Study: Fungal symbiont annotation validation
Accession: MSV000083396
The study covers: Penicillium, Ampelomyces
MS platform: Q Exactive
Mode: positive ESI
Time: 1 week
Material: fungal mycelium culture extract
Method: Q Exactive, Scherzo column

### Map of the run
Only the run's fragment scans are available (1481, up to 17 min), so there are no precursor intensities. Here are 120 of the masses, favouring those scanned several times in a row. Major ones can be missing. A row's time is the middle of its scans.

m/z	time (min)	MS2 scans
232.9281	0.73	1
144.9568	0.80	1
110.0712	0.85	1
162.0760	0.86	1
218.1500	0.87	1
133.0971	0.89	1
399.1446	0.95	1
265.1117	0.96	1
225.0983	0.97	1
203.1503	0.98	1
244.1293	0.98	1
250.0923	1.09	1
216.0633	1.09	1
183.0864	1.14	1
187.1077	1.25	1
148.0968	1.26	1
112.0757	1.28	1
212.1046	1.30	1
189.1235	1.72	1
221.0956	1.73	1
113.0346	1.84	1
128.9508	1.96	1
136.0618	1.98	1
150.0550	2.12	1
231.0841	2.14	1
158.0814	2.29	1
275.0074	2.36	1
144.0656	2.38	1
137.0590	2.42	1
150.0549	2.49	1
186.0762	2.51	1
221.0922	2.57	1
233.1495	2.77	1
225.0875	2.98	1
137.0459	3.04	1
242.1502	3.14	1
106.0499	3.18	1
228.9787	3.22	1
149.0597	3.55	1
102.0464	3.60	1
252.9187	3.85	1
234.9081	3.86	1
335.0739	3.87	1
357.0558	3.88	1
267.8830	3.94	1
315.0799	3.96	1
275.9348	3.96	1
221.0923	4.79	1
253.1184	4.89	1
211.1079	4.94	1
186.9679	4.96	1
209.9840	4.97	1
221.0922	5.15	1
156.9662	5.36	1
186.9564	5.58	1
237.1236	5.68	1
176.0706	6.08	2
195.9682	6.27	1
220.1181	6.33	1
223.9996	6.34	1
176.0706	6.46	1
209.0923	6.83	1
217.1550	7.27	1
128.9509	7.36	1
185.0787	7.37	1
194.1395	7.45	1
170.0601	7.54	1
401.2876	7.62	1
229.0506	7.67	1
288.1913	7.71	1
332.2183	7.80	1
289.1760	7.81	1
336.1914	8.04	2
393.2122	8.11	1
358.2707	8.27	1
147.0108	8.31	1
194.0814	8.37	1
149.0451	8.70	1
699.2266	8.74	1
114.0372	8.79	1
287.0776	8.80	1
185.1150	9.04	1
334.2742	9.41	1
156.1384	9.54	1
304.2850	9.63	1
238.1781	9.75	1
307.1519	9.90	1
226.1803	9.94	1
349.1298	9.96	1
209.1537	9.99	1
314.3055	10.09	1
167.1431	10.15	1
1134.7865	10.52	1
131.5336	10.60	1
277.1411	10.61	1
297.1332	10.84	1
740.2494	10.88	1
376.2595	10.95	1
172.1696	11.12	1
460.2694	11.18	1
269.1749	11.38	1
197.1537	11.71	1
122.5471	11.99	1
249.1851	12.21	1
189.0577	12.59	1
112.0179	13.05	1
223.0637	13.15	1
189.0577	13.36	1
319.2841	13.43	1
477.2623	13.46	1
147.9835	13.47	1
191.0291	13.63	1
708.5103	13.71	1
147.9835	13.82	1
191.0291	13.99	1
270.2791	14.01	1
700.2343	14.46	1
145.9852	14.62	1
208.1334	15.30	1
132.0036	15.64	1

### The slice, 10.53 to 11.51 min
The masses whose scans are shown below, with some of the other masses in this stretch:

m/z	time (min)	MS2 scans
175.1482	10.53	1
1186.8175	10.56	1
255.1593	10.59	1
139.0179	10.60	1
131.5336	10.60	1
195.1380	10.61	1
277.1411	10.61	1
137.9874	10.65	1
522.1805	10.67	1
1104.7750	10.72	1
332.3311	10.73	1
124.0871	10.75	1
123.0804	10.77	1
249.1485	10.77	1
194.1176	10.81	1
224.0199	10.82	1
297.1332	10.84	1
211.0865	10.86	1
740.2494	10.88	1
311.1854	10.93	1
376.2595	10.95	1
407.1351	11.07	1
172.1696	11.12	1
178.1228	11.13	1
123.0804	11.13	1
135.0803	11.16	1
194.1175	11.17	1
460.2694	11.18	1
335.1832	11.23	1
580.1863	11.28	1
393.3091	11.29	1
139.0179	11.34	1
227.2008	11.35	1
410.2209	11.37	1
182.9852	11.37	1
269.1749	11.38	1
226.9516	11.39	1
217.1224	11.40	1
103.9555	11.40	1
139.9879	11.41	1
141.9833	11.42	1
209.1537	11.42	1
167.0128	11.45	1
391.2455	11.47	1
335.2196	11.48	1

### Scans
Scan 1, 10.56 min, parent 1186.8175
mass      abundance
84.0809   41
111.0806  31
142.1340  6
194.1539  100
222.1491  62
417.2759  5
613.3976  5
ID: Tentatively CCC(=O)C=CCC(C)CC(NC(=O)C1CC(C)CN1C(=O)C=CC(C)CC)C(=O)NC(C(=O)NC(C)(C)C(=O)NC(CC(C)C)C(=O)NC(CC(C)C)C(=O)NC(C)(C)C(=O)NC(C)(C)C(=O)NCCC(=O)NC(C)CNC)C(O)C(C)C or a related isomer (C61H107N11O12, [M+H]+). Likely class: Peptidomimetics.
Assigned peaks:
  222.1491 C13H20NO2+
  194.1539 C12H20NO+
  142.1340 C7H16N3+
  111.0806 C7H11O+
  84.0809 C5H10N+
Ranked candidates:
  CCC(=O)C=CCC(C)CC(NC(=O)C1CC(C)CN1C(=O)C=CC(C)CC)C(=O)NC(C(=O)NC(C)(C)C(=O)NC(CC(C)C)C(=O)NC(CC(C)C)C(=O)NC(C)(C)C(=O)NC(C)(C)C(=O)NCCC(=O)NC(C)CNC)C(O)C(C)C as [M+H]+: 0.42
  Leucinostatin B, CCC(=O)CC(O)CC(C)CC(NC(=O)C1CC(C)CN1C(=O)C=CC(C)CC)C(=O)NC(C(=O)NC(C)(C)C(=O)NC(CC(C)C)C(=O)NC(CC(C)C)C(=O)NC(C)(C)C(=O)NC(C)(C)C(=O)NCCC(=O)NC(C)CNC)C(O)C(C)C as [M+H-H2O]+: 0.31
  something else: 0.27

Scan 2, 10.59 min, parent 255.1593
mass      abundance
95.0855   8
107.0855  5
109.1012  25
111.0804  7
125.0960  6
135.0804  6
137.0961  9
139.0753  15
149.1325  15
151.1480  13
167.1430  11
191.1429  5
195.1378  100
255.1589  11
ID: The ion is C14H23O4+.
Assigned peaks:
  255.1589 C14H23O4+ precursor
  195.1378 C12H19O2+ (C2H4O2 lost)
  191.1429 C13H19O+ (CH2O2 + H2O lost)
  167.1430 C11H19O+ (C3H4O3 lost)
  151.1480 C11H19+
  149.1325 C11H17+
  139.0753 C8H11O2+
  137.0961 C9H13O+
  135.0804 C9H11O+
  125.0960 C8H13O+
  111.0804 C7H11O+
  109.1012 C8H13+
  107.0855 C8H11+
  95.0855 C7H11+

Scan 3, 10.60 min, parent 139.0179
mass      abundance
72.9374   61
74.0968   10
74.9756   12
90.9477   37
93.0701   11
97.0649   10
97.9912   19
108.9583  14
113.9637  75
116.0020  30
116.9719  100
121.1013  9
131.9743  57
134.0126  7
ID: Reads as inorganic or metal-containing ion.

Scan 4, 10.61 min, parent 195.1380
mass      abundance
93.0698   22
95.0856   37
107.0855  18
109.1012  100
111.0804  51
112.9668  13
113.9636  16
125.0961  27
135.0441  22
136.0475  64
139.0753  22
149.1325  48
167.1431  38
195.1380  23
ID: Ion C12H19O2+, likely [M+H]+ of C12H18O2; structure open.
Assigned peaks:
  195.1380 C12H19O2+ precursor
  167.1431 C11H19O+ (CO lost)
  149.1325 C11H17+ (CH2O2 lost)
  139.0753 C8H11O2+ (C4H8 lost)
  125.0961 C8H13O+ (C4H6O lost)
  111.0804 C7H11O+ (C5H8O lost)
  109.1012 C8H13+ (C4H6O2 lost)
  107.0855 C8H11+ (C4H8O2 lost)
  95.0856 C7H11+
  93.0698 C7H9+

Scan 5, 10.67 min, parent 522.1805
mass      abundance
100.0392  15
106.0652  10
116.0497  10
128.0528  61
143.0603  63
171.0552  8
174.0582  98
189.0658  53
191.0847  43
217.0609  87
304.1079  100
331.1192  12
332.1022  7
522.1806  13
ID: Ion C26H28N5O5S+, likely [M+H]+ of C26H27N5O5S; structure open.
Assigned peaks:
  522.1806 C26H28N5O5S+ precursor
  331.1192 C19H15N4O2+
  189.0658 C10H9N2O2+
  174.0582 C7H12NO2S+
  143.0603 C9H7N2+
  128.0528 C6H10NS+
  116.0497 C8H6N+
  106.0652 C7H8N+
  100.0392 C4H6NO2+

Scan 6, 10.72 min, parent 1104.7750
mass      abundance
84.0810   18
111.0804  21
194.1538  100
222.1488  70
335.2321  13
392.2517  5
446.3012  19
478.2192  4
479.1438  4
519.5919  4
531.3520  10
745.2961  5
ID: Ion C56H102N11O11+, likely [M+H]+ of C56H101N11O11; structure open. Likely class: Peptidomimetics.
Assigned peaks:
  446.3012 C25H40N3O4+
  392.2517 C17H30N9O2+
  335.2321 C19H31N2O3+
  222.1488 C13H20NO2+
  194.1538 C12H20NO+
  111.0804 C7H11O+
  84.0810 C5H10N+
Ranked candidates for C56H101N11O11 [M+H]+:
  CCC(C)C=CC(=O)N1CC(C)CC1C(=O)NC(CC(C)C)C(=O)NC(C(=O)NC(C)(C)C(=O)NC(CC(C)C)C(=O)NC(CC(C)C)C(=O)NC(C)(C)C(=O)NC(C)(C)C(=O)NCCC(=O)NC(C)CNC)C(O)C(C)C: 0.26
  something else: 0.74

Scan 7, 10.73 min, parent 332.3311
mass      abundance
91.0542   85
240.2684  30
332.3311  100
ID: The ion is C23H42N+. Likely class: Benzene and substituted derivatives.
Assigned peaks:
  332.3311 C23H42N+ precursor
  240.2684 C16H34N+ (C7H8 lost)
  91.0542 C7H7+

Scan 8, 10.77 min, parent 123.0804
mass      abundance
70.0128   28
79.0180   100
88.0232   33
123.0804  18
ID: Ion C8H11O+, likely [M+H]+ of C8H10O; structure open. Likely class: Benzene and substituted derivatives.
Assigned peaks:
  123.0804 C8H11O+ precursor
  79.0180 C5H3O+ (C3H8 lost)
Ranked candidates for C8H10O [M+H]+:
  4-Methylbenzyl alcohol, Cc1ccc(CO)cc1: 0.04
  Benzyl methyl ether, COCc1ccccc1: 0.04
  1-Phenylethanol, CC(O)c1ccccc1: 0.04
  2-Methylbenzyl alcohol, Cc1ccccc1CO: 0.04
  2-Phenylethanol, OCCc1ccccc1: 0.04
  something else: 0.80

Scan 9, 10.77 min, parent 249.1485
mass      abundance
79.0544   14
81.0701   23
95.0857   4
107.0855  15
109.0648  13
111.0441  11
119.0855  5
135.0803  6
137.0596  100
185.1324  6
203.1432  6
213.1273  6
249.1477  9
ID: The ion is C15H21O3+.
Assigned peaks:
  249.1477 C15H21O3+ precursor
  213.1273 C15H17O+ (2 H2O lost)
  203.1432 C14H19O+ (CH2O2 lost)
  185.1324 C14H17+ (CH2O2 + H2O lost)
  137.0596 C8H9O2+
  135.0803 C9H11O+
  119.0855 C9H11+
  111.0441 C6H7O2+
  109.0648 C7H9O+
  107.0855 C8H11+
  95.0857 C7H11+
  81.0701 C6H9+
  79.0544 C6H7+

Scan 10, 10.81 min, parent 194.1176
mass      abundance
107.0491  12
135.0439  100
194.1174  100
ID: The ion is C11H16NO2+.
Assigned peaks:
  194.1174 C11H16NO2+ precursor
  135.0439 C8H7O2+ (C3H9N lost)
  107.0491 C7H7O+ (C4H9NO lost)

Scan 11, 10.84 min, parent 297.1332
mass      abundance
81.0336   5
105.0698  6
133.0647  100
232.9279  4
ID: Ion C15H21O6+, likely [M+H]+ of C15H20O6; structure open.
Assigned peaks:
  133.0647 C9H9O+
  105.0698 C8H9+
  81.0336 C5H5O+

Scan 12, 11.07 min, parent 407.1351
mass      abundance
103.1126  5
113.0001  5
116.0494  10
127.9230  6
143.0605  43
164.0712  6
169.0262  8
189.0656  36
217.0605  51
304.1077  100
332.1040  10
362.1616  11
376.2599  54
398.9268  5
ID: Ion C21H19N4O5+, likely [M+H]+ of C21H18N4O5; structure open. Likely class: Carboxylic acids and derivatives.
Assigned peaks:
  304.1077 C18H14N3O2+
  217.0605 C11H9N2O3+
  189.0656 C10H9N2O2+
  164.0712 C9H10NO2+
  143.0605 C9H7N2+
  116.0494 C8H6N+

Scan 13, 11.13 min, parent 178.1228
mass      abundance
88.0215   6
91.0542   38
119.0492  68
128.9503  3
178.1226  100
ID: The ion is C11H16NO+.
Assigned peaks:
  178.1226 C11H16NO+ precursor
  119.0492 C8H7O+ (C3H9N lost)
  91.0542 C7H7+ (C4H9NO lost)
Ranked candidates for C11H16NO [M]+:
  trimethyl(phenacyl)azanium, C[N+](C)(C)CC(=O)c1ccccc1: 0.15
  (2-formylphenyl)methyl-trimethylazanium, C[N+](C)(C)Cc1ccccc1C=O: 0.05
  something else: 0.80

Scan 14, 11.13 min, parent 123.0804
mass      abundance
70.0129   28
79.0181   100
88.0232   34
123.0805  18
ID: Ion C8H11O+, likely [M+H]+ of C8H10O; structure open. Likely class: Benzene and substituted derivatives.
Assigned peaks:
  123.0805 C8H11O+ precursor
  79.0181 C5H3O+ (C3H8 lost)
Ranked candidates for C8H10O [M+H]+:
  4-Methylbenzyl alcohol, Cc1ccc(CO)cc1: 0.04
  Benzyl methyl ether, COCc1ccccc1: 0.04
  1-Phenylethanol, CC(O)c1ccccc1: 0.04
  2-Methylbenzyl alcohol, Cc1ccccc1CO: 0.04
  2-Phenylethanol, OCCc1ccccc1: 0.04
  something else: 0.80

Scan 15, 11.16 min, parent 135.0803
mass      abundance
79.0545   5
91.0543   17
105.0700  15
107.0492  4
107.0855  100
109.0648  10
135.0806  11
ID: Ion C9H11O+, likely [M+H]+ of C9H10O; structure open. Likely class: Benzene and substituted derivatives.
Assigned peaks:
  135.0806 C9H11O+ precursor
  109.0648 C7H9O+ (C2H2 lost)
  107.0855 C8H11+ (CO lost)
  107.0492 C7H7O+ (C2H4 lost)
  105.0700 C8H9+ (CH2O lost)
  91.0543 C7H7+ (C2H4O lost)
  79.0545 C6H7+ (C3H4O lost)
Ranked candidates for C9H10O [M+H]+:
  3,4-Dimethylbenzaldehyde, Cc1ccc(C=O)cc1C: 0.15
  2,4-Dimethylbenzaldehyde, Cc1ccc(C=O)c(C)c1: 0.07
  3,5-Dimethylbenzaldehyde, Cc1cc(C)cc(C=O)c1: 0.04
  something else: 0.74

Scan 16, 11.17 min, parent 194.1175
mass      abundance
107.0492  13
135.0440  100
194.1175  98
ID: The ion is C11H16NO2+.
Assigned peaks:
  194.1175 C11H16NO2+ precursor
  135.0440 C8H7O2+ (C3H9N lost)
  107.0492 C7H7O+ (C4H9NO lost)

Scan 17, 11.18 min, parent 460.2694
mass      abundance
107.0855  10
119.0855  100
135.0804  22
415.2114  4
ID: Level 4: C26H38NO6+.
Assigned peaks:
  415.2114 C24H31O6+ (C2H7N lost)
  135.0804 C9H11O+
  119.0855 C9H11+
  107.0855 C8H11+

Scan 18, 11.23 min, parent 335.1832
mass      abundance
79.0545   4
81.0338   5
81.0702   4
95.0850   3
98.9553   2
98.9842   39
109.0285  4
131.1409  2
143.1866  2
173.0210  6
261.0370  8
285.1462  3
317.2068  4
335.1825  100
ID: Best ion formula, uncertain: C17H28NaO5+. This spectrum alone may not be enough to confirm it.
Assigned peaks:
  335.1825 C17H28NaO5+ precursor
  109.0285 C6H5O2+
  95.0850 C7H11+
  81.0702 C6H9+
  81.0338 C5H5O+
  79.0545 C6H7+

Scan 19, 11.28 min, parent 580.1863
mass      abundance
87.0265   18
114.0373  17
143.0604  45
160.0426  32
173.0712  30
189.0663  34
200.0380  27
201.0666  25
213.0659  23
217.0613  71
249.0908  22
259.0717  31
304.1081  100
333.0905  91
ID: Fragments with one fitting formula: 143.0604 C9H7N2+. Ranked ion formulas (unconfirmed): C28H30N5O7S+ 0.14.

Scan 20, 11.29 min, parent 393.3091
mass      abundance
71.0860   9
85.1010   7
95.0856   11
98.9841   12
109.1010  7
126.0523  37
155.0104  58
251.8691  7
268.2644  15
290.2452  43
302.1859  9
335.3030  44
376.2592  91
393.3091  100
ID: Best ion formula, uncertain: C21H42N2NaO3+.
Assigned peaks:
  393.3091 C21H42N2NaO3+ precursor
  335.3030 C19H40N2NaO+ (C2H2O2 lost)
  290.2452 C17H33NNaO+
  268.2644 C17H34NO+
  126.0523 C4H9NNaO2+
  109.1010 C8H13+
  95.0856 C7H11+
  85.1010 C6H13+
  71.0860 C5H11+

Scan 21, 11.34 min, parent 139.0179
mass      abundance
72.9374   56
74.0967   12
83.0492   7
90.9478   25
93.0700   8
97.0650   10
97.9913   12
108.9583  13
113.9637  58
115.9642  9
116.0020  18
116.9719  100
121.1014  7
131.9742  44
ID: Reads as inorganic or metal-containing ion.

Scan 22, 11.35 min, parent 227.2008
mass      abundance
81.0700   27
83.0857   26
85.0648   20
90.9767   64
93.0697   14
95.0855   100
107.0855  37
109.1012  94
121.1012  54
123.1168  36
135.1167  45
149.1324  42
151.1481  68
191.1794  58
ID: Ion C14H27O2+, likely [M+H]+ of C14H26O2; structure open.
Assigned peaks:
  191.1794 C14H23+ (2 H2O lost)
  151.1481 C11H19+ (C3H8O2 lost)
  149.1324 C11H17+
  123.1168 C9H15+
  121.1012 C9H13+
  109.1012 C8H13+
  107.0855 C8H11+
  95.0855 C7H11+
  93.0697 C7H9+
  85.0648 C5H9O+
  83.0857 C6H11+
  81.0700 C6H9+

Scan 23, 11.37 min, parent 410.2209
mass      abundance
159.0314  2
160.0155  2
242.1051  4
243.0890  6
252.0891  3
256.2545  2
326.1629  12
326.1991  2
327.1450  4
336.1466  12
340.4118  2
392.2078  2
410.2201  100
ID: Best ion formula, uncertain: C21H33ClN3O3+.
Assigned peaks:
  410.2201 C21H33ClN3O3+ precursor
  336.1466 C17H23ClN3O2+ (C4H10O lost)
  326.1991 C17H29ClN3O+ (C4H4O2 lost)
  326.1629 C16H25ClN3O2+ (C5H8O lost)
  252.0891 C12H15ClN3O+
  243.0890 C11H16ClN2O2+
  242.1051 C11H17ClN3O+
  160.0155 C6H7ClNO2+
  159.0314 C6H8ClN2O+

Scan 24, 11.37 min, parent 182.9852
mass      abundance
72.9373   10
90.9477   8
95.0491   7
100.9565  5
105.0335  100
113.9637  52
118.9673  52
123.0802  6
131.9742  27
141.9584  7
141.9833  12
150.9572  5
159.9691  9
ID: Reads as inorganic or metal-containing ion.

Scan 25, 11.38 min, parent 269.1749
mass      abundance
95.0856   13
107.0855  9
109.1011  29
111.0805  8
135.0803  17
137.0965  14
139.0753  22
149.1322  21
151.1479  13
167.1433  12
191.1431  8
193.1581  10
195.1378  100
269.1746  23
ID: Ion C15H25O4+, likely [M+H]+ of C15H24O4; structure open.
Assigned peaks:
  269.1746 C15H25O4+ precursor
  195.1378 C12H19O2+ (C3H6O2 lost)
  193.1581 C13H21O+ (C2H4O3 lost)
  191.1431 C13H19O+ (C2H6O3 lost)
  167.1433 C11H19O+
  151.1479 C11H19+
  149.1322 C11H17+
  139.0753 C8H11O2+
  137.0965 C9H13O+
  135.0803 C9H11O+
  111.0805 C7H11O+
  109.1011 C8H13+
  107.0855 C8H11+
  95.0856 C7H11+

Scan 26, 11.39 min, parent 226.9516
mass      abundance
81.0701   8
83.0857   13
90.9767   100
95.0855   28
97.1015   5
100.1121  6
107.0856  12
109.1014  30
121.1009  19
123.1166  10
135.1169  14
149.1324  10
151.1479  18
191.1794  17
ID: Reads as salt cluster ion.

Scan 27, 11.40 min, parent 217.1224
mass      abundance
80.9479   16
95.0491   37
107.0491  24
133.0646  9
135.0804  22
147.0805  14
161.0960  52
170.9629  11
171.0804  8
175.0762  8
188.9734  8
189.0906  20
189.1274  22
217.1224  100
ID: The ion is C14H17O2+.
Assigned peaks:
  217.1224 C14H17O2+ precursor
  189.1274 C13H17O+ (CO lost)
  189.0906 C12H13O2+ (C2H4 lost)
  175.0762 C11H11O2+ (C3H6 lost)
  171.0804 C12H11O+ (C2H6O lost)
  161.0960 C11H13O+ (C3H4O lost)
  147.0805 C10H11O+ (C4H6O lost)
  135.0804 C9H11O+ (C5H6O lost)
  133.0646 C9H9O+ (C5H8O lost)
  107.0491 C7H7O+
  95.0491 C6H7O+

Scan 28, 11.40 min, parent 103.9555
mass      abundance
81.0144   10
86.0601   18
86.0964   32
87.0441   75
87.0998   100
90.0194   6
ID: Unknown.

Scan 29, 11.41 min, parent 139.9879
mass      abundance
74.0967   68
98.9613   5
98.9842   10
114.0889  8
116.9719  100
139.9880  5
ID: Reads as inorganic or metal-containing ion. A better scan would help confirm this.

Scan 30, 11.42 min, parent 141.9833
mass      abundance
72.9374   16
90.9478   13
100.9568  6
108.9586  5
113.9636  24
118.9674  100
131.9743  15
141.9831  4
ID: Reads as inorganic or metal-containing ion.

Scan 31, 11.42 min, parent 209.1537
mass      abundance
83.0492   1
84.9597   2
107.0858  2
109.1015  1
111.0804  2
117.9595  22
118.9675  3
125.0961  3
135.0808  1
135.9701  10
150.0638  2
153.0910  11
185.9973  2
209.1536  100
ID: Ion C13H21O2+, likely [M+H]+ of C13H20O2; structure open.

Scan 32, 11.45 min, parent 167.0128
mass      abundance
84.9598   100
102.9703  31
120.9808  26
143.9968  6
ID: Reads as inorganic or metal-containing ion.

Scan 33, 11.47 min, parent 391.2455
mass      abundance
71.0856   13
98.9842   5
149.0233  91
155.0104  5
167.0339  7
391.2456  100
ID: Best ion formula, uncertain: C21H36NaO5+.
Assigned peaks:
  391.2456 C21H36NaO5+ precursor
  167.0339 C8H7O4+
  149.0233 C8H5O3+
  71.0856 C5H11+

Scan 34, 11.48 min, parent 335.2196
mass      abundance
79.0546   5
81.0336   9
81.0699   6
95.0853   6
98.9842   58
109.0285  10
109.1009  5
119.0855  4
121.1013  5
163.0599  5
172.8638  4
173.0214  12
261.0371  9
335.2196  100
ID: Best ion formula, uncertain: C18H32NaO4+. This spectrum alone may not be enough to confirm it.
Assigned peaks:
  335.2196 C18H32NaO4+ precursor
  121.1013 C9H13+
  119.0855 C9H11+
  109.1009 C8H13+
  109.0285 C6H5O2+
  95.0853 C7H11+
  81.0699 C6H9+
  81.0336 C5H5O+
  79.0546 C6H7+

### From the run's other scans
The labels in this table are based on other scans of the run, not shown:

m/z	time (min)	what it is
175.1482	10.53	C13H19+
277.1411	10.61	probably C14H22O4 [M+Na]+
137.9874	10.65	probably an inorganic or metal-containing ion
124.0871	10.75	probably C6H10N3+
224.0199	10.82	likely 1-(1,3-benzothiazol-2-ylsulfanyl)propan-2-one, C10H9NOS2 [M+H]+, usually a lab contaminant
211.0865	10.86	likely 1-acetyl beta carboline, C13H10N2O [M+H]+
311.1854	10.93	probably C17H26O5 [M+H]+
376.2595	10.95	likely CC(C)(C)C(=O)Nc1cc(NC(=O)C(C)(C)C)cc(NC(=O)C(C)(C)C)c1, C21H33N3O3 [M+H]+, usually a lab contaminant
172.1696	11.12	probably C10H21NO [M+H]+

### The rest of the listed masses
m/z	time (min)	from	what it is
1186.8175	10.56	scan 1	tentatively CCC(=O)C=CCC(C)CC(NC(=O)C1CC(C)CN1C(=O)C=CC(C)CC)C(=O)NC(C(=O)NC(C)(C)C(=O)NC(CC(C)C)C(=O)NC(CC(C)C)C(=O)NC(C)(C)C(=O)NC(C)(C)C(=O)NCCC(=O)NC(C)CNC)C(O)C(C)C or an isomer, C61H107N11O12 [M+H]+
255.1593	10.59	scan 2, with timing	probably [M+H]+ of the molecule that gives 277.1411 (C14H22O4)
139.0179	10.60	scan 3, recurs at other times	probably an inorganic or metal-containing ion (perhaps background, or a peak's tail)
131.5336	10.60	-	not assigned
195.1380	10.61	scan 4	probably C12H18O2 [M+H]+
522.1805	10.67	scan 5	probably C26H27N5O5S [M+H]+
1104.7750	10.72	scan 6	probably C56H101N11O11 [M+H]+
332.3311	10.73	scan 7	C23H42N+
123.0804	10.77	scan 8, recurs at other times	probably C8H10O [M+H]+ (perhaps background, or a peak's tail)
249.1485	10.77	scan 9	C15H21O3+
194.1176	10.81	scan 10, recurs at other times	C11H16NO2+ (perhaps background, or a peak's tail)
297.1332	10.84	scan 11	probably C15H20O6 [M+H]+
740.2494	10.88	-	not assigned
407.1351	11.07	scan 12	probably C21H18N4O5 [M+H]+
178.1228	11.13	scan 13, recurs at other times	C11H16NO+ (perhaps background, or a peak's tail)
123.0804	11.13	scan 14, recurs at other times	probably C8H10O [M+H]+ (perhaps background, or a peak's tail)
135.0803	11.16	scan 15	probably C9H10O [M+H]+
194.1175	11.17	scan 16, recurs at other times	C11H16NO2+ (perhaps background, or a peak's tail)
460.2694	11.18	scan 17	C26H38NO6+
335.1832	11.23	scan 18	tentatively C17H28NaO5+
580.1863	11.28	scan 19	not assigned
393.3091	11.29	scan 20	tentatively C21H42N2NaO3+
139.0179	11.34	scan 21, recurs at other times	probably an inorganic or metal-containing ion (perhaps background, or a peak's tail)
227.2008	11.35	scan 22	probably C14H26O2 [M+H]+
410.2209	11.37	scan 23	tentatively C21H33ClN3O3+
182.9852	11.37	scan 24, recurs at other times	probably an inorganic or metal-containing ion (perhaps background, or a peak's tail)
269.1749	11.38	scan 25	probably C15H24O4 [M+H]+
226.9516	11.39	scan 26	probably a salt cluster ion
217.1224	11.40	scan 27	C14H17O2+
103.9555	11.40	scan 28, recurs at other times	not assigned (perhaps background, or a peak's tail)
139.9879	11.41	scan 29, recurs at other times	probably an inorganic or metal-containing ion (perhaps background, or a peak's tail)
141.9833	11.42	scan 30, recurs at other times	probably an inorganic or metal-containing ion (perhaps background, or a peak's tail)
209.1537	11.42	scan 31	probably C13H20O2 [M+H]+
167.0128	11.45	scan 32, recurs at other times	probably an inorganic or metal-containing ion (perhaps background, or a peak's tail)
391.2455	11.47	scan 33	tentatively C21H36NaO5+
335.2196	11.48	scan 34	tentatively C18H32NaO4+

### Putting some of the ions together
- At 10.61 min, 2 masses probably come from one molecule, C14H22O4: 277.1411 [M+Na]+ and 255.1593 [M+H]+.